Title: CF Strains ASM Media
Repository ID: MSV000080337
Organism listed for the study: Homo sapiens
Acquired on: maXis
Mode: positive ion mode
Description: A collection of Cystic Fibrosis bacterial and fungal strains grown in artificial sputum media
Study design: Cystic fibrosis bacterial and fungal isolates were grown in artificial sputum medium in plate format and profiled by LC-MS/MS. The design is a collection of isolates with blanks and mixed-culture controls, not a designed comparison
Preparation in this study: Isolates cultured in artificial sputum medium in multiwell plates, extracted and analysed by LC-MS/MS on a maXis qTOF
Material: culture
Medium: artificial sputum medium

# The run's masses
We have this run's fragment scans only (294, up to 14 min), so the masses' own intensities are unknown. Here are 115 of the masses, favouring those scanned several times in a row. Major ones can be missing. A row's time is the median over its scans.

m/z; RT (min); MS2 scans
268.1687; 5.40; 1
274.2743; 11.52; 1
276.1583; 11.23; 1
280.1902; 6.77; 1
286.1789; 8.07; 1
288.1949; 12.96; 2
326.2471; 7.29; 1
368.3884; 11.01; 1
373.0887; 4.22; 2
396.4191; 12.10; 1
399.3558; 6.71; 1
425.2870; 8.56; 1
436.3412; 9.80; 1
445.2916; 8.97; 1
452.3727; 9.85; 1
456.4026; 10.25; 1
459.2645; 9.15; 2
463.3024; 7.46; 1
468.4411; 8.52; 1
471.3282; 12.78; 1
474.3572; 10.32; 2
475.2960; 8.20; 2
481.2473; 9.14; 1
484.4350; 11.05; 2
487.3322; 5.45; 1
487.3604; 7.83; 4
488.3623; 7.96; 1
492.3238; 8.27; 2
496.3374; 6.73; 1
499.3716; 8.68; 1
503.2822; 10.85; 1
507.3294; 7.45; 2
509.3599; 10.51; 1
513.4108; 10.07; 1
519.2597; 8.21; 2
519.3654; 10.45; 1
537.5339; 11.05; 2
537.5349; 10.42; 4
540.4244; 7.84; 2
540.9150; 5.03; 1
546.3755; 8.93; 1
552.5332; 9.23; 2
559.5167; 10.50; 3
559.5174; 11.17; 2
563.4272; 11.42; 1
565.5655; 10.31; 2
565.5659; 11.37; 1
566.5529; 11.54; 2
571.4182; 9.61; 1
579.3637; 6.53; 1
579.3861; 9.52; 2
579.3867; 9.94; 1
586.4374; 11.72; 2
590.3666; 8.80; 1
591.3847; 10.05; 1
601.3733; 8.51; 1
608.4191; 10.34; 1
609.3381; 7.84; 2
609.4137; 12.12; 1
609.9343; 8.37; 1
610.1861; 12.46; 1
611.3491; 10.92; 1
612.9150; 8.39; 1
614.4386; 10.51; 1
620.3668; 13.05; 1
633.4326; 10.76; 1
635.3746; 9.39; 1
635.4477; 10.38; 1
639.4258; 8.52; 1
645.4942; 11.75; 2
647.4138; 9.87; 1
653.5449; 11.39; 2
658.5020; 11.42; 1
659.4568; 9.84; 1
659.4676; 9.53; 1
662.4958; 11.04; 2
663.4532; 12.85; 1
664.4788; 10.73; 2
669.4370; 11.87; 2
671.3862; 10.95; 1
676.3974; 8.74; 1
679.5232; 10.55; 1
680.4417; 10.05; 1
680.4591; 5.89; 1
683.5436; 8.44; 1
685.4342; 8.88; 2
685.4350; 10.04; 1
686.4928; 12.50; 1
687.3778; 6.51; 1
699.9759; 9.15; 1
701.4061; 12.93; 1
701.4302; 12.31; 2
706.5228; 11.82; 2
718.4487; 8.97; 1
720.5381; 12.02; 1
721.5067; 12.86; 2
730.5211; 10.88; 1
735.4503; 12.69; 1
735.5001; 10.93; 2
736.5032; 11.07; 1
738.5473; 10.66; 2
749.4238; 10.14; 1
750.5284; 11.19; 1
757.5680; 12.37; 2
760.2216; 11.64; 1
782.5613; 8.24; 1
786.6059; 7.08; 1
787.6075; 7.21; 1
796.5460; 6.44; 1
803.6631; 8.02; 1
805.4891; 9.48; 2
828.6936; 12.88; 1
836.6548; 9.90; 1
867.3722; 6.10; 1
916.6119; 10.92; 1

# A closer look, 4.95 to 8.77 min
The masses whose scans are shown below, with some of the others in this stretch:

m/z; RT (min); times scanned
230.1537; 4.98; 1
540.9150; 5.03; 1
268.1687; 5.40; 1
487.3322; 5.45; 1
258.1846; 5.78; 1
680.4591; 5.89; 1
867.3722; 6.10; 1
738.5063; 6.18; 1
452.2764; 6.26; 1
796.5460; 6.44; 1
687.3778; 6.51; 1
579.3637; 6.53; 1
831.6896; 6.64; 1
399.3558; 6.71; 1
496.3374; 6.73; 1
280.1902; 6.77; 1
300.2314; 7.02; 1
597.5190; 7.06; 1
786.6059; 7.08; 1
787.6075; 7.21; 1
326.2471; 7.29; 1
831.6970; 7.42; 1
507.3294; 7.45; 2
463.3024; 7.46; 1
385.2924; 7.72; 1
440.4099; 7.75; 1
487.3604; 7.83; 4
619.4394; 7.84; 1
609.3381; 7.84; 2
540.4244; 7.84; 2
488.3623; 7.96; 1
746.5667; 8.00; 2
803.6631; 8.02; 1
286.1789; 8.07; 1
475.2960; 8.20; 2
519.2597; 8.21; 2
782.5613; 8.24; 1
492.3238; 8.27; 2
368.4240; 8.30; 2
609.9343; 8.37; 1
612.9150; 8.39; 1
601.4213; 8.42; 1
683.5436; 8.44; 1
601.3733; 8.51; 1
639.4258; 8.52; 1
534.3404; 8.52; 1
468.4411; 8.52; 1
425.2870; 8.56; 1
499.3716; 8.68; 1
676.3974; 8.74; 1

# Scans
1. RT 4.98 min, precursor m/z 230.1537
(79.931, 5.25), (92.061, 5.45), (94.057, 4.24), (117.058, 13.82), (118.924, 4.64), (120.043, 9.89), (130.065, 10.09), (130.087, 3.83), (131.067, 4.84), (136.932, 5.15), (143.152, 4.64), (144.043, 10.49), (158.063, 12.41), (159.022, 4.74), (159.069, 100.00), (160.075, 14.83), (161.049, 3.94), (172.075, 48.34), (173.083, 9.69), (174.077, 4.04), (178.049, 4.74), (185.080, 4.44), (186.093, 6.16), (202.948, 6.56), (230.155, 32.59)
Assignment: C15H20NO+; most likely C15H19NO as [M+H]+. No structure assigned. (p = 0.95). Class: Quinolines and derivatives.
Structure candidates for C15H19NO [M+H]+, most likely first: 2-hexyl-1H-quinolin-4-one, CCCCCCc1cc(=O)c2ccccc2[nH]1 (in silico): 0.19; 2-(2,3-dimethylbutyl)quinoline-4-one, CC(C)C(C)Cc1cc(=O)c2ccccc2[nH]1: 0.05; 2-(4-methylpentan-2-yl)-1H-quinolin-4-one, CC(C)CC(C)c1cc(=O)c2ccccc2[nH]1: 0.04; not listed: 0.72
Assigned peaks: m/z 230.155 precursor; m/z 186.093 C12H12NO+ loss of C3H8; m/z 172.075 C11H10NO+ loss of C4H10; m/z 160.075 C10H10NO+ loss of C5H10; m/z 144.043 C9H6NO+ loss of C6H14; m/z 130.065 C9H8N+

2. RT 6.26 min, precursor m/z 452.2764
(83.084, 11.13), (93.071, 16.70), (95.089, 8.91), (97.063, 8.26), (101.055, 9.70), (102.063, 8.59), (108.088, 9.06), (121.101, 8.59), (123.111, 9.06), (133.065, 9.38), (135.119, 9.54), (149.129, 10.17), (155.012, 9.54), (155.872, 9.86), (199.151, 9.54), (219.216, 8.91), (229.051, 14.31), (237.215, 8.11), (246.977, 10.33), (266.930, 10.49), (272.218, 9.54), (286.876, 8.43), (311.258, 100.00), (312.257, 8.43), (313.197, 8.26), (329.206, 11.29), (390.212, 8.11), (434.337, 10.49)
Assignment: LPE 16:1, C21H42NO7P, [M+H]+; lysophosphatidylethanolamine by its class-specific fragments.
Assigned peaks: m/z 329.206 C14H34O6P+; m/z 311.258 C19H35O3+; m/z 133.065 C9H9O+; m/z 121.101 C9H13+; m/z 93.071 C7H9+; m/z 83.084 C6H11+

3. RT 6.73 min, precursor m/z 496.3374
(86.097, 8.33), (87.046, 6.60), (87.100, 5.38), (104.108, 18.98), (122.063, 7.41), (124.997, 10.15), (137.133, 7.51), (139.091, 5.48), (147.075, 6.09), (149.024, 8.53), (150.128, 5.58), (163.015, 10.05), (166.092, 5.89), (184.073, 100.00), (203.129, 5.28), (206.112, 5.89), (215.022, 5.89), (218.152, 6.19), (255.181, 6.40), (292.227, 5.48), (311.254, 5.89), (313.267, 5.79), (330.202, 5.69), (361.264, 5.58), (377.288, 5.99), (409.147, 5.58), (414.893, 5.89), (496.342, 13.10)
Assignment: Fragments are those of a lysophosphatidylcholine. Mass fits LPC 16:0, C24H50NO7P, as [M+H]+. The spectrum gives chain length, not branching or attachment site.
Assigned peaks: m/z 496.342 precursor; m/z 330.202 C13H33NO6P+; m/z 203.129 C10H19O4+; m/z 184.073 C5H15NO4P+; m/z 163.015 C5H8O4P+; m/z 150.128 C10H16N+; m/z 149.024 C8H5O3+; m/z 137.133 C10H17+; m/z 104.108 C5H14NO+; m/z 86.097 C5H12N+

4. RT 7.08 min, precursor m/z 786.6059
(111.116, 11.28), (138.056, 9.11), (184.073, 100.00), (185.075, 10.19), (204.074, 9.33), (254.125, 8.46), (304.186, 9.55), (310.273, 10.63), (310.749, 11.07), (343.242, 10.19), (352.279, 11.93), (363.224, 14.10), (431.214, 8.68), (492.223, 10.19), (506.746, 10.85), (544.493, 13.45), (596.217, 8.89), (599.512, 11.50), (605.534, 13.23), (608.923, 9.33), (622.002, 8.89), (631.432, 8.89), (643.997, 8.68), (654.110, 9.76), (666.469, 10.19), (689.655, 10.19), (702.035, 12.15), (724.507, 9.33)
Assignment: Ion formula C44H85NO8P+; adduct and structure open. A better scan would help confirm this. (p = 0.91).
Assigned peaks: m/z 631.432 C34H64O8P+; m/z 544.493 C32H66NO5+; m/z 310.273 C19H36NO2+; m/z 184.073 C5H15NO4P+; m/z 111.116 C8H15+

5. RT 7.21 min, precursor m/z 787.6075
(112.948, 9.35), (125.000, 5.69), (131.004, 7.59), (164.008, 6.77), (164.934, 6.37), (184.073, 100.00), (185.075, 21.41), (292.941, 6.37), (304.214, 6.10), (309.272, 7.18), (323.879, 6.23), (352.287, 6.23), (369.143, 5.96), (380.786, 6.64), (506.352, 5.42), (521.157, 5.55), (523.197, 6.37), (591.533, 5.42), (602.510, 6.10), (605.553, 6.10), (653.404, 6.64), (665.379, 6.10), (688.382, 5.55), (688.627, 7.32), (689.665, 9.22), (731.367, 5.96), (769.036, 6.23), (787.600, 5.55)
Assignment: Ion formula probably C44H85NO8P+. The selected precursor is its M+1 isotope peak. (p = 0.71)

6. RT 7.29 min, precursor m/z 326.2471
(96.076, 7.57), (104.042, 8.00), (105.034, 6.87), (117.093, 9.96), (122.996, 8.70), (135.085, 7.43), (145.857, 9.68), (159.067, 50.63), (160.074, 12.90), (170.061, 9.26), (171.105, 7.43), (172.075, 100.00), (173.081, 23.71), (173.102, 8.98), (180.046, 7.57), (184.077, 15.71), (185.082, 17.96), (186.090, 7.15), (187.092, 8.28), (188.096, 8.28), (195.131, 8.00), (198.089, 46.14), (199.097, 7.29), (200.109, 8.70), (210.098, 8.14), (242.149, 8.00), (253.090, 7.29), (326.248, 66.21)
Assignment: C22H32NO+; most likely C22H31NO as [M+H]+. No structure assigned. (p = 0.76). Class: Quinolines and derivatives.
Structure candidates for C22H31NO [M+H]+, most likely first: 3-[(E)-dodec-1-enyl]-2-methyl-1H-quinolin-4-one, CCCCCCCCCCC=Cc1c(C)[nH]c2ccccc2c1=O: 0.10; 2-[(Z)-dodec-5-enyl]-1-methylquinolin-4-one, CCCCCCC=CCCCCc1cc(=O)c2ccccc2n1C: 0.04; not listed: 0.86
Assigned peaks: m/z 326.248 precursor; m/z 200.109 C13H14NO+; m/z 186.090 C12H12NO+; m/z 184.077 C12H10NO+; m/z 172.075 C11H10NO+; m/z 170.061 C11H8NO+; m/z 105.034 C7H5O+

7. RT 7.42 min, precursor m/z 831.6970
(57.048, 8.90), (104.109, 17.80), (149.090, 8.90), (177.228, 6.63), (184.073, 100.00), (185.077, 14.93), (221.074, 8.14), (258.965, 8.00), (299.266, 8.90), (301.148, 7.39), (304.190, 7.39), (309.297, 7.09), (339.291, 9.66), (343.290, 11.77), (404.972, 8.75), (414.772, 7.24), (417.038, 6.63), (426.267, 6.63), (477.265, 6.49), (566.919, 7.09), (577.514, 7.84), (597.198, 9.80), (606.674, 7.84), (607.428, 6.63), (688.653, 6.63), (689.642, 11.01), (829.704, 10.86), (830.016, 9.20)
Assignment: Ion formula probably C47H96N2O7P+. (p = 0.74).
Assigned peaks: m/z 304.190 C18H26NO3+; m/z 184.073 C5H15NO4P+

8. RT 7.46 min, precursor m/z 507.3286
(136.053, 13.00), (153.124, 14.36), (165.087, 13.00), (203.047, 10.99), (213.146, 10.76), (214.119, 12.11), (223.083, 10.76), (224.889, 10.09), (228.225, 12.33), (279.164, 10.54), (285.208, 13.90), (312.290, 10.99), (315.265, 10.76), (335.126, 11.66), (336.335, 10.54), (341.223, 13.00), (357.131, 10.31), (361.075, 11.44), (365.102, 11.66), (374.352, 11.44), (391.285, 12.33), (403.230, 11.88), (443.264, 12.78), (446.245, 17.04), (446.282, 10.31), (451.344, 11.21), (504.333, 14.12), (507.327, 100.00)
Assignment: Ion formula probably C27H48NaO7+. Another ion of the same compound would help confirm this.

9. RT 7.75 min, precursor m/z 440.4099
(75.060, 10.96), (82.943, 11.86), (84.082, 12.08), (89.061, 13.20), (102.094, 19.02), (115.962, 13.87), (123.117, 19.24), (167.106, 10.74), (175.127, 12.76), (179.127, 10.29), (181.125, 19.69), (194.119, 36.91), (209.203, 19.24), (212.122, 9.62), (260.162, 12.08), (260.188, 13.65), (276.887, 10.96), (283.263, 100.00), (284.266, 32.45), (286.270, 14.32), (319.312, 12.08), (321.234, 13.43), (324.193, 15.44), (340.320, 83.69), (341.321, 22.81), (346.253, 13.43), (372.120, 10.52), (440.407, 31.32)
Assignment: Ion formula probably C27H54NO3+.

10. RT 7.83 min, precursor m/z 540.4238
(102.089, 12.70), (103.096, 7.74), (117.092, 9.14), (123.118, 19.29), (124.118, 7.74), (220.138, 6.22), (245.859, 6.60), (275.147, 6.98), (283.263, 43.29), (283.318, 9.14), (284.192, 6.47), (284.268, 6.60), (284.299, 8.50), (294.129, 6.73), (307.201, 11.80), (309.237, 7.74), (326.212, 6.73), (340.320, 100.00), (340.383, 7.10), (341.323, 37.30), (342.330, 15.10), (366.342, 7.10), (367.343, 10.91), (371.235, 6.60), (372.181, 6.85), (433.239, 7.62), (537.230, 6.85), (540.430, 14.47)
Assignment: Ion formula probably C31H58NO6+. (p = 0.54).
Assigned peaks: m/z 540.430 precursor; m/z 340.320 C21H42NO2+; m/z 283.263 C18H35O2+; m/z 275.147 C13H23O6+; m/z 123.118 C9H15+; m/z 117.092 C6H13O2+

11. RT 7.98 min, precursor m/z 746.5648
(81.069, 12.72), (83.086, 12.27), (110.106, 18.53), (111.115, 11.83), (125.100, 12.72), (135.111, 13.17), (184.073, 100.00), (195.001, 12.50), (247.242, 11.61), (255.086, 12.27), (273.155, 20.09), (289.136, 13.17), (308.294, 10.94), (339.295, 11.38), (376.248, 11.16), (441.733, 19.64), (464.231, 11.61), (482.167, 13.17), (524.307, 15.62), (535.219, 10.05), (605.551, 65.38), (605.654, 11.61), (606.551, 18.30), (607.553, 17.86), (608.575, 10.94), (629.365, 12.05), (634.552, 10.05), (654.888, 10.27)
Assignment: Ion formula probably C41H81NO8P+. (p = 0.76). Class: Glycerophospholipids.
Assigned peaks: m/z 634.552 C36H77NO5P+; m/z 605.551 C39H73O4+; m/z 376.248 C22H34NO4+; m/z 308.294 C20H38NO+; m/z 247.242 C18H31+; m/z 184.073 C5H15NO4P+; m/z 83.086 C6H11+; m/z 81.069 C6H9+

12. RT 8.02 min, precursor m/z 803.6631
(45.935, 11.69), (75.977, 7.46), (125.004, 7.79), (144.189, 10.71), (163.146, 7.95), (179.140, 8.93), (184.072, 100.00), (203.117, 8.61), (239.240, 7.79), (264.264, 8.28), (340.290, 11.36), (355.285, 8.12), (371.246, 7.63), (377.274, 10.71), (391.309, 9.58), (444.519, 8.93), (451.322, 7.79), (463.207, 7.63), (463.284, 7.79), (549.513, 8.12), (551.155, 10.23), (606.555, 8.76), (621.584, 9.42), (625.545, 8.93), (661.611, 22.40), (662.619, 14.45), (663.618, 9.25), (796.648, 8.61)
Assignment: Probably SM 40:1;O3, C45H91N2O7P, as [M+H]+. (p = 0.74).
Assigned peaks: m/z 662.619 C39H85NO4P+; m/z 606.555 C35H77NO4P+; m/z 463.284 C23H44O7P+; m/z 451.322 C23H48O6P+; m/z 203.117 C12H15N2O+; m/z 184.072 C5H15NO4P+; m/z 179.140 C7H19N2O3+

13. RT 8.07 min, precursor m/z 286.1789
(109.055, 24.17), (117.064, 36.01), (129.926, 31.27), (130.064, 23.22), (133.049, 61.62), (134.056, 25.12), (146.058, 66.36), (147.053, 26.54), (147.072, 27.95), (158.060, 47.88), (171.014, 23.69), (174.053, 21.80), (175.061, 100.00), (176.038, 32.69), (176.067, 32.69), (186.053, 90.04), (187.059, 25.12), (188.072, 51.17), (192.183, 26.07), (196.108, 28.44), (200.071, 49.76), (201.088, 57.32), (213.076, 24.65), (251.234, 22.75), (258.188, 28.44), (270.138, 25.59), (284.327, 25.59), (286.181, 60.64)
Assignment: Ion formula probably C18H24NO2+. Much of the strong signal is not assigned to this ion.

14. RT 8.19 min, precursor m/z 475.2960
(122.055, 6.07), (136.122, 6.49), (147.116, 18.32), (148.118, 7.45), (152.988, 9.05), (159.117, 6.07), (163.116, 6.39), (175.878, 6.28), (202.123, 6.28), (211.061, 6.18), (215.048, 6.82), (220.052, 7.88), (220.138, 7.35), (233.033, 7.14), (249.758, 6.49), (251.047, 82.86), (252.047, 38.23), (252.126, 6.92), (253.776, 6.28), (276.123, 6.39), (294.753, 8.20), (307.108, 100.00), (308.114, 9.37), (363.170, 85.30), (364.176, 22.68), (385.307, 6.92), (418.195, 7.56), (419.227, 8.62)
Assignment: Tentatively bis(2,4-ditert-butylphenyl) hydrogen phosphate, CC(C)(C)c1ccc(OP(=O)(O)Oc2ccc(C(C)(C)C)cc2C(C)(C)C)c(C(C)(C)C)c1 (C28H43O4P, [M+H]+). (p = 0.64).
Structure candidates for C28H43O4P [M+H]+, most likely first: bis(2,4-ditert-butylphenyl) hydrogen phosphate, CC(C)(C)c1ccc(OP(=O)(O)Oc2ccc(C(C)(C)C)cc2C(C)(C)C)c(C(C)(C)C)c1: 0.64; not listed: 0.36
Assigned peaks: m/z 363.170 C20H28O4P+; m/z 307.108 C16H20O4P+; m/z 251.047 C12H12O4P+; m/z 159.117 C12H15+; m/z 147.116 C11H15+

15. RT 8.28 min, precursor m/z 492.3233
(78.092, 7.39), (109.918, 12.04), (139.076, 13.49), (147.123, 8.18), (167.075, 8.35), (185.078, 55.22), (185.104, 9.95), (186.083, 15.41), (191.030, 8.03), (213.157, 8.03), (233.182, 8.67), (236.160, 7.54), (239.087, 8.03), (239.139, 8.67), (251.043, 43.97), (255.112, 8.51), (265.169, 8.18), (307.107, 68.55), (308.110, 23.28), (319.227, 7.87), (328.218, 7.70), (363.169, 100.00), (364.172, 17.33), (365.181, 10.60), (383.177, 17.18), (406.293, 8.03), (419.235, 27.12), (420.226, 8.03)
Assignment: Elutes with scan 14, and together they fit one molecule, C28H43O4P, as [M+H]+ there and [M+NH4]+ here. From this scan alone: Ion formula probably C30H42N3O3+. A better scan would help confirm this. (p = 0.75).
Assigned peaks: m/z 420.226 C25H30N3O3+ loss of C5H12; m/z 419.235 C26H31N2O3+ loss of C4H11N; m/z 363.169 C22H23N2O3+; m/z 319.227 C20H31O3+; m/z 307.107 C18H15N2O3+; m/z 265.169 C18H21N2+; m/z 255.112 C15H15N2O2+; m/z 239.139 C12H19N2O3+; m/z 239.087 C19H11+; m/z 139.076 C8H11O2+

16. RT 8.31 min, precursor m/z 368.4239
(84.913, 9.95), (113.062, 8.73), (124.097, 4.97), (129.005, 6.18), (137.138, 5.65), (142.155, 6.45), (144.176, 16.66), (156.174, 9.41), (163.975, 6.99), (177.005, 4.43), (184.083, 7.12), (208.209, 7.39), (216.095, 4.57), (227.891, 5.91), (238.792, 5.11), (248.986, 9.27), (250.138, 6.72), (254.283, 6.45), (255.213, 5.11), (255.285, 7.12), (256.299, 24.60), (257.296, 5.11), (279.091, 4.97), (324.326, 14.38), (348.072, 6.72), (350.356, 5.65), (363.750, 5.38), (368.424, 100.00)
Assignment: C25H54N+; most likely C25H54N as [M]+. No structure assigned.

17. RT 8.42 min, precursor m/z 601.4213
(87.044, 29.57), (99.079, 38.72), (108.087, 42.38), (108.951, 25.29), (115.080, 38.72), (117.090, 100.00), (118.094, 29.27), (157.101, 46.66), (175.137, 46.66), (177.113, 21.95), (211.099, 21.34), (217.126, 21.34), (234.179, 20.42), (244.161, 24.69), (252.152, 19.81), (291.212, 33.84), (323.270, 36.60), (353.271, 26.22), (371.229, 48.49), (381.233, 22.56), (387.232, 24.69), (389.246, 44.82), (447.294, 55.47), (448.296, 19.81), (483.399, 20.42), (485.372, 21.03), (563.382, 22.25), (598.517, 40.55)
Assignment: Fragments with one fitting formula: 157.101 C12H13+, 87.044 C4H7O2+.

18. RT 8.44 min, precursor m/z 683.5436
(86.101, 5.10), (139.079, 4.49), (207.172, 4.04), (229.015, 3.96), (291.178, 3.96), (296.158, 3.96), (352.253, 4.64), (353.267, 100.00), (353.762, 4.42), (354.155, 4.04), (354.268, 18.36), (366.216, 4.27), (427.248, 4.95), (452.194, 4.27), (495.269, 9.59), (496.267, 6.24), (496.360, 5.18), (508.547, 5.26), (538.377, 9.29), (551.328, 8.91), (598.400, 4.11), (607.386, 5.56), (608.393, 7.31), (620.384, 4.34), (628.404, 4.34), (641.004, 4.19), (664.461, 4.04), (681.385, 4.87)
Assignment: Ion formula C38H76NaO8+; adduct and structure open. A better scan would help confirm this. (p = 0.96).
Assigned peaks: m/z 207.172 C12H24NaO+

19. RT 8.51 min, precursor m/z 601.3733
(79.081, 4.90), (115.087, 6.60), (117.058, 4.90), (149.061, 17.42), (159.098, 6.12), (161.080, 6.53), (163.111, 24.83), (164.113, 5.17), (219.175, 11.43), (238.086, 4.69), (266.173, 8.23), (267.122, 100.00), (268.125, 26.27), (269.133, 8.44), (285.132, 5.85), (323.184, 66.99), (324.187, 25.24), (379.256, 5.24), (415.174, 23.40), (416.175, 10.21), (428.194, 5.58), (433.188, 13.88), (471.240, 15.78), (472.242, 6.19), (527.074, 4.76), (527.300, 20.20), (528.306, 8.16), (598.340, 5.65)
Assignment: C35H53O8+; most likely C35H52O8 as [M+H]+. No structure assigned. (p = 0.77). Class: Benzene and substituted derivatives.
Structure candidates for C35H52O8 [M+H]+, most likely first: CC(C)(C)c1cc(CCC(=O)OCC(CO)(CO)COC(=O)CCc2cc(C(C)(C)C)c(O)c(C(C)(C)C)c2)ccc1O (in silico): 0.12; not listed: 0.88
Assigned peaks: m/z 527.300 C31H43O7+ loss of C4H10O; m/z 471.240 C27H35O7+; m/z 433.188 C23H29O8+; m/z 415.174 C23H27O7+; m/z 323.184 C18H27O5+; m/z 285.132 C14H21O6+; m/z 269.133 C21H17+; m/z 267.122 C14H19O5+; m/z 219.175 C15H23O+; m/z 163.111 C11H15O+; m/z 161.080 C7H13O4+; m/z 149.061 C9H9O2+

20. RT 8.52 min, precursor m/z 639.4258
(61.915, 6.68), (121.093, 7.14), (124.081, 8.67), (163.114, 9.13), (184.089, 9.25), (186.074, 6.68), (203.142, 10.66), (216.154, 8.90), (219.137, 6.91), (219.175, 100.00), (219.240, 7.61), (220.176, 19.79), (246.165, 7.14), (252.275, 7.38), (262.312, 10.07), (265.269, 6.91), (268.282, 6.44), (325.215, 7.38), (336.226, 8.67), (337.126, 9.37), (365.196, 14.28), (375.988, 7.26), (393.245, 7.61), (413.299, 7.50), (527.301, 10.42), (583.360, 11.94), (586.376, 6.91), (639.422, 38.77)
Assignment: Ion formula probably C39H59O7+. (p = 0.57).
Assigned peaks: m/z 639.422 precursor; m/z 583.360 C35H51O7+ loss of C4H8; m/z 527.301 C31H43O7+; m/z 393.245 C26H33O3+; m/z 365.196 C20H29O6+; m/z 337.126 C17H21O7+; m/z 325.215 C22H29O2+; m/z 219.175 C15H23O+; m/z 219.137 C14H19O2+; m/z 203.142 C14H19O+

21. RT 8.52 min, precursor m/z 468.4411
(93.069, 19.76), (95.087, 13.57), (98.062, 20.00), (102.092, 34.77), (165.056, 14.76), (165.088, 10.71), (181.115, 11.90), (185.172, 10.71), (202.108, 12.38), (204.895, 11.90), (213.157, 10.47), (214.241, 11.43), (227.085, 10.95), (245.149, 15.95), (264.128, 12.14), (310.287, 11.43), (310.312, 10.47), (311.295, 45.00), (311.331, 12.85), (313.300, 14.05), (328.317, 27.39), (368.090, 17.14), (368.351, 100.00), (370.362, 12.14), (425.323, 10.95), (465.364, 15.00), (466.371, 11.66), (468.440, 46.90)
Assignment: Ion formula probably C29H58NO3+.

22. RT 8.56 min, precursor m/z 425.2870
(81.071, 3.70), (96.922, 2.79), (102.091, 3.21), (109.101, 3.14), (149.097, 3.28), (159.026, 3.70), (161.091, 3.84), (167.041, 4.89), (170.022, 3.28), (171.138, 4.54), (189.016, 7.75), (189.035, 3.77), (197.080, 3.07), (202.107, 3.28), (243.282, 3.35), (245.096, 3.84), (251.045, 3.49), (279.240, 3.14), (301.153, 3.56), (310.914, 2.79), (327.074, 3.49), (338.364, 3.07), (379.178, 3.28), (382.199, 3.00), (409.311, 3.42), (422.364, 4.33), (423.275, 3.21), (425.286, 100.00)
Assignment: Ion formula probably C22H42NaO6+. Another ion of the same compound would help confirm this.

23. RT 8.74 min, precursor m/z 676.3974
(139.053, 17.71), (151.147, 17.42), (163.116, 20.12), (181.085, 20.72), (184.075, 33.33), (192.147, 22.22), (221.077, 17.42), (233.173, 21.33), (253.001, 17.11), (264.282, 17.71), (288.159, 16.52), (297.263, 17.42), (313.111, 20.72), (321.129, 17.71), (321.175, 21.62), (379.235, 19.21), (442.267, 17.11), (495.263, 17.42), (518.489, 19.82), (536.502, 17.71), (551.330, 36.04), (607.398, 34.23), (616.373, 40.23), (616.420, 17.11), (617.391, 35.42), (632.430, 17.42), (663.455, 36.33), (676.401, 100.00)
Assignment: The ion is best explained as C37H59NO8P+.
Assigned peaks: m/z 676.401 precursor; m/z 616.373 C35H55NO6P+ loss of C2H4O2; m/z 551.330 C34H48O4P+; m/z 321.129 C24H17O+; m/z 181.085 C10H13O3+; m/z 151.147 C11H19+

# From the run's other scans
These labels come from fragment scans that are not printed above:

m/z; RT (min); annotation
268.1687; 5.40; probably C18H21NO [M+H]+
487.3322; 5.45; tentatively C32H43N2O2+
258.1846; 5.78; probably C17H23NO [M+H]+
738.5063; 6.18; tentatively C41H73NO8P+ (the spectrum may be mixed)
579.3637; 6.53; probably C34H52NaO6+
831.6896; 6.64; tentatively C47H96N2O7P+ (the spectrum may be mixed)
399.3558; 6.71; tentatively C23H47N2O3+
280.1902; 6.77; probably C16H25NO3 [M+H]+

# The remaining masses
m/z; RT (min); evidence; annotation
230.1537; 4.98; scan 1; probably C15H19NO [M+H]+
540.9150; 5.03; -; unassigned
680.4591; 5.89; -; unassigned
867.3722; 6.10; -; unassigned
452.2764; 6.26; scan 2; LPE 16:1, C21H42NO7P [M+H]+
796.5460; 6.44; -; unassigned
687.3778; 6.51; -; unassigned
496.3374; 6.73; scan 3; LPC 16:0, C24H50NO7P [M+H]+
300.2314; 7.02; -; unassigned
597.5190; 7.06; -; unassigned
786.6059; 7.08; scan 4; probably C44H85NO8P+
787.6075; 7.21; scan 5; perhaps an isotope peak of C44H85NO8P+
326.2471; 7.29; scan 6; probably C22H31NO [M+H]+
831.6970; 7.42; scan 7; tentatively C47H96N2O7P+
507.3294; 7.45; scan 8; tentatively C27H48NaO7+
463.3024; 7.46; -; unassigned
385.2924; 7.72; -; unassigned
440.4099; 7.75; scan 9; tentatively C27H54NO3+
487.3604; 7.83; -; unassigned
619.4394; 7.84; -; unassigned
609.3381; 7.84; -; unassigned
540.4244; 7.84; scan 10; tentatively C31H58NO6+
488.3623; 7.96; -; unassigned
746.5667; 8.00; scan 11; tentatively C41H81NO8P+
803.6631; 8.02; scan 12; likely SM 40:1;O3, C45H91N2O7P [M+H]+
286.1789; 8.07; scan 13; tentatively C18H24NO2+ (the spectrum may be mixed)
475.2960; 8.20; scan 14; tentatively bis(2,4-ditert-butylphenyl) hydrogen phosphate, C28H43O4P [M+H]+, usually a lab contaminant
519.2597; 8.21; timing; probably [M+2Na-H]+ of the molecule that gives 475.2960 (C28H43O4P), usually a lab contaminant
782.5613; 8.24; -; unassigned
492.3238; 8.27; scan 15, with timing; tentatively C30H42N3O3+, though it may just be [M+NH4]+ of the molecule that gives 475.2960 (C28H43O4P), usually a lab contaminant
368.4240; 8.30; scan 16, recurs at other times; probably C25H54N [M]+ (perhaps background, or a peak's tail)
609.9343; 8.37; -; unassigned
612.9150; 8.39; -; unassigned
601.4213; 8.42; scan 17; unassigned
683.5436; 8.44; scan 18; probably C38H76NaO8+
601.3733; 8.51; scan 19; probably C35H52O8 [M+H]+
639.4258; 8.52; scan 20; tentatively C39H59O7+
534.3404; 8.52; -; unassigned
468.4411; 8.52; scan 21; tentatively C29H58NO3+
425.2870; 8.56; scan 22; tentatively C22H42NaO6+
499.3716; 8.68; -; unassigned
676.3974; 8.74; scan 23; C37H59NO8P+

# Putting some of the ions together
- At 8.20 min, 2 masses probably come from one molecule, tentatively bis(2,4-ditert-butylphenyl) hydrogen phosphate (C28H43O4P), usually a lab contaminant: 475.2960 [M+H]+ and 519.2597 [M+2Na-H]+.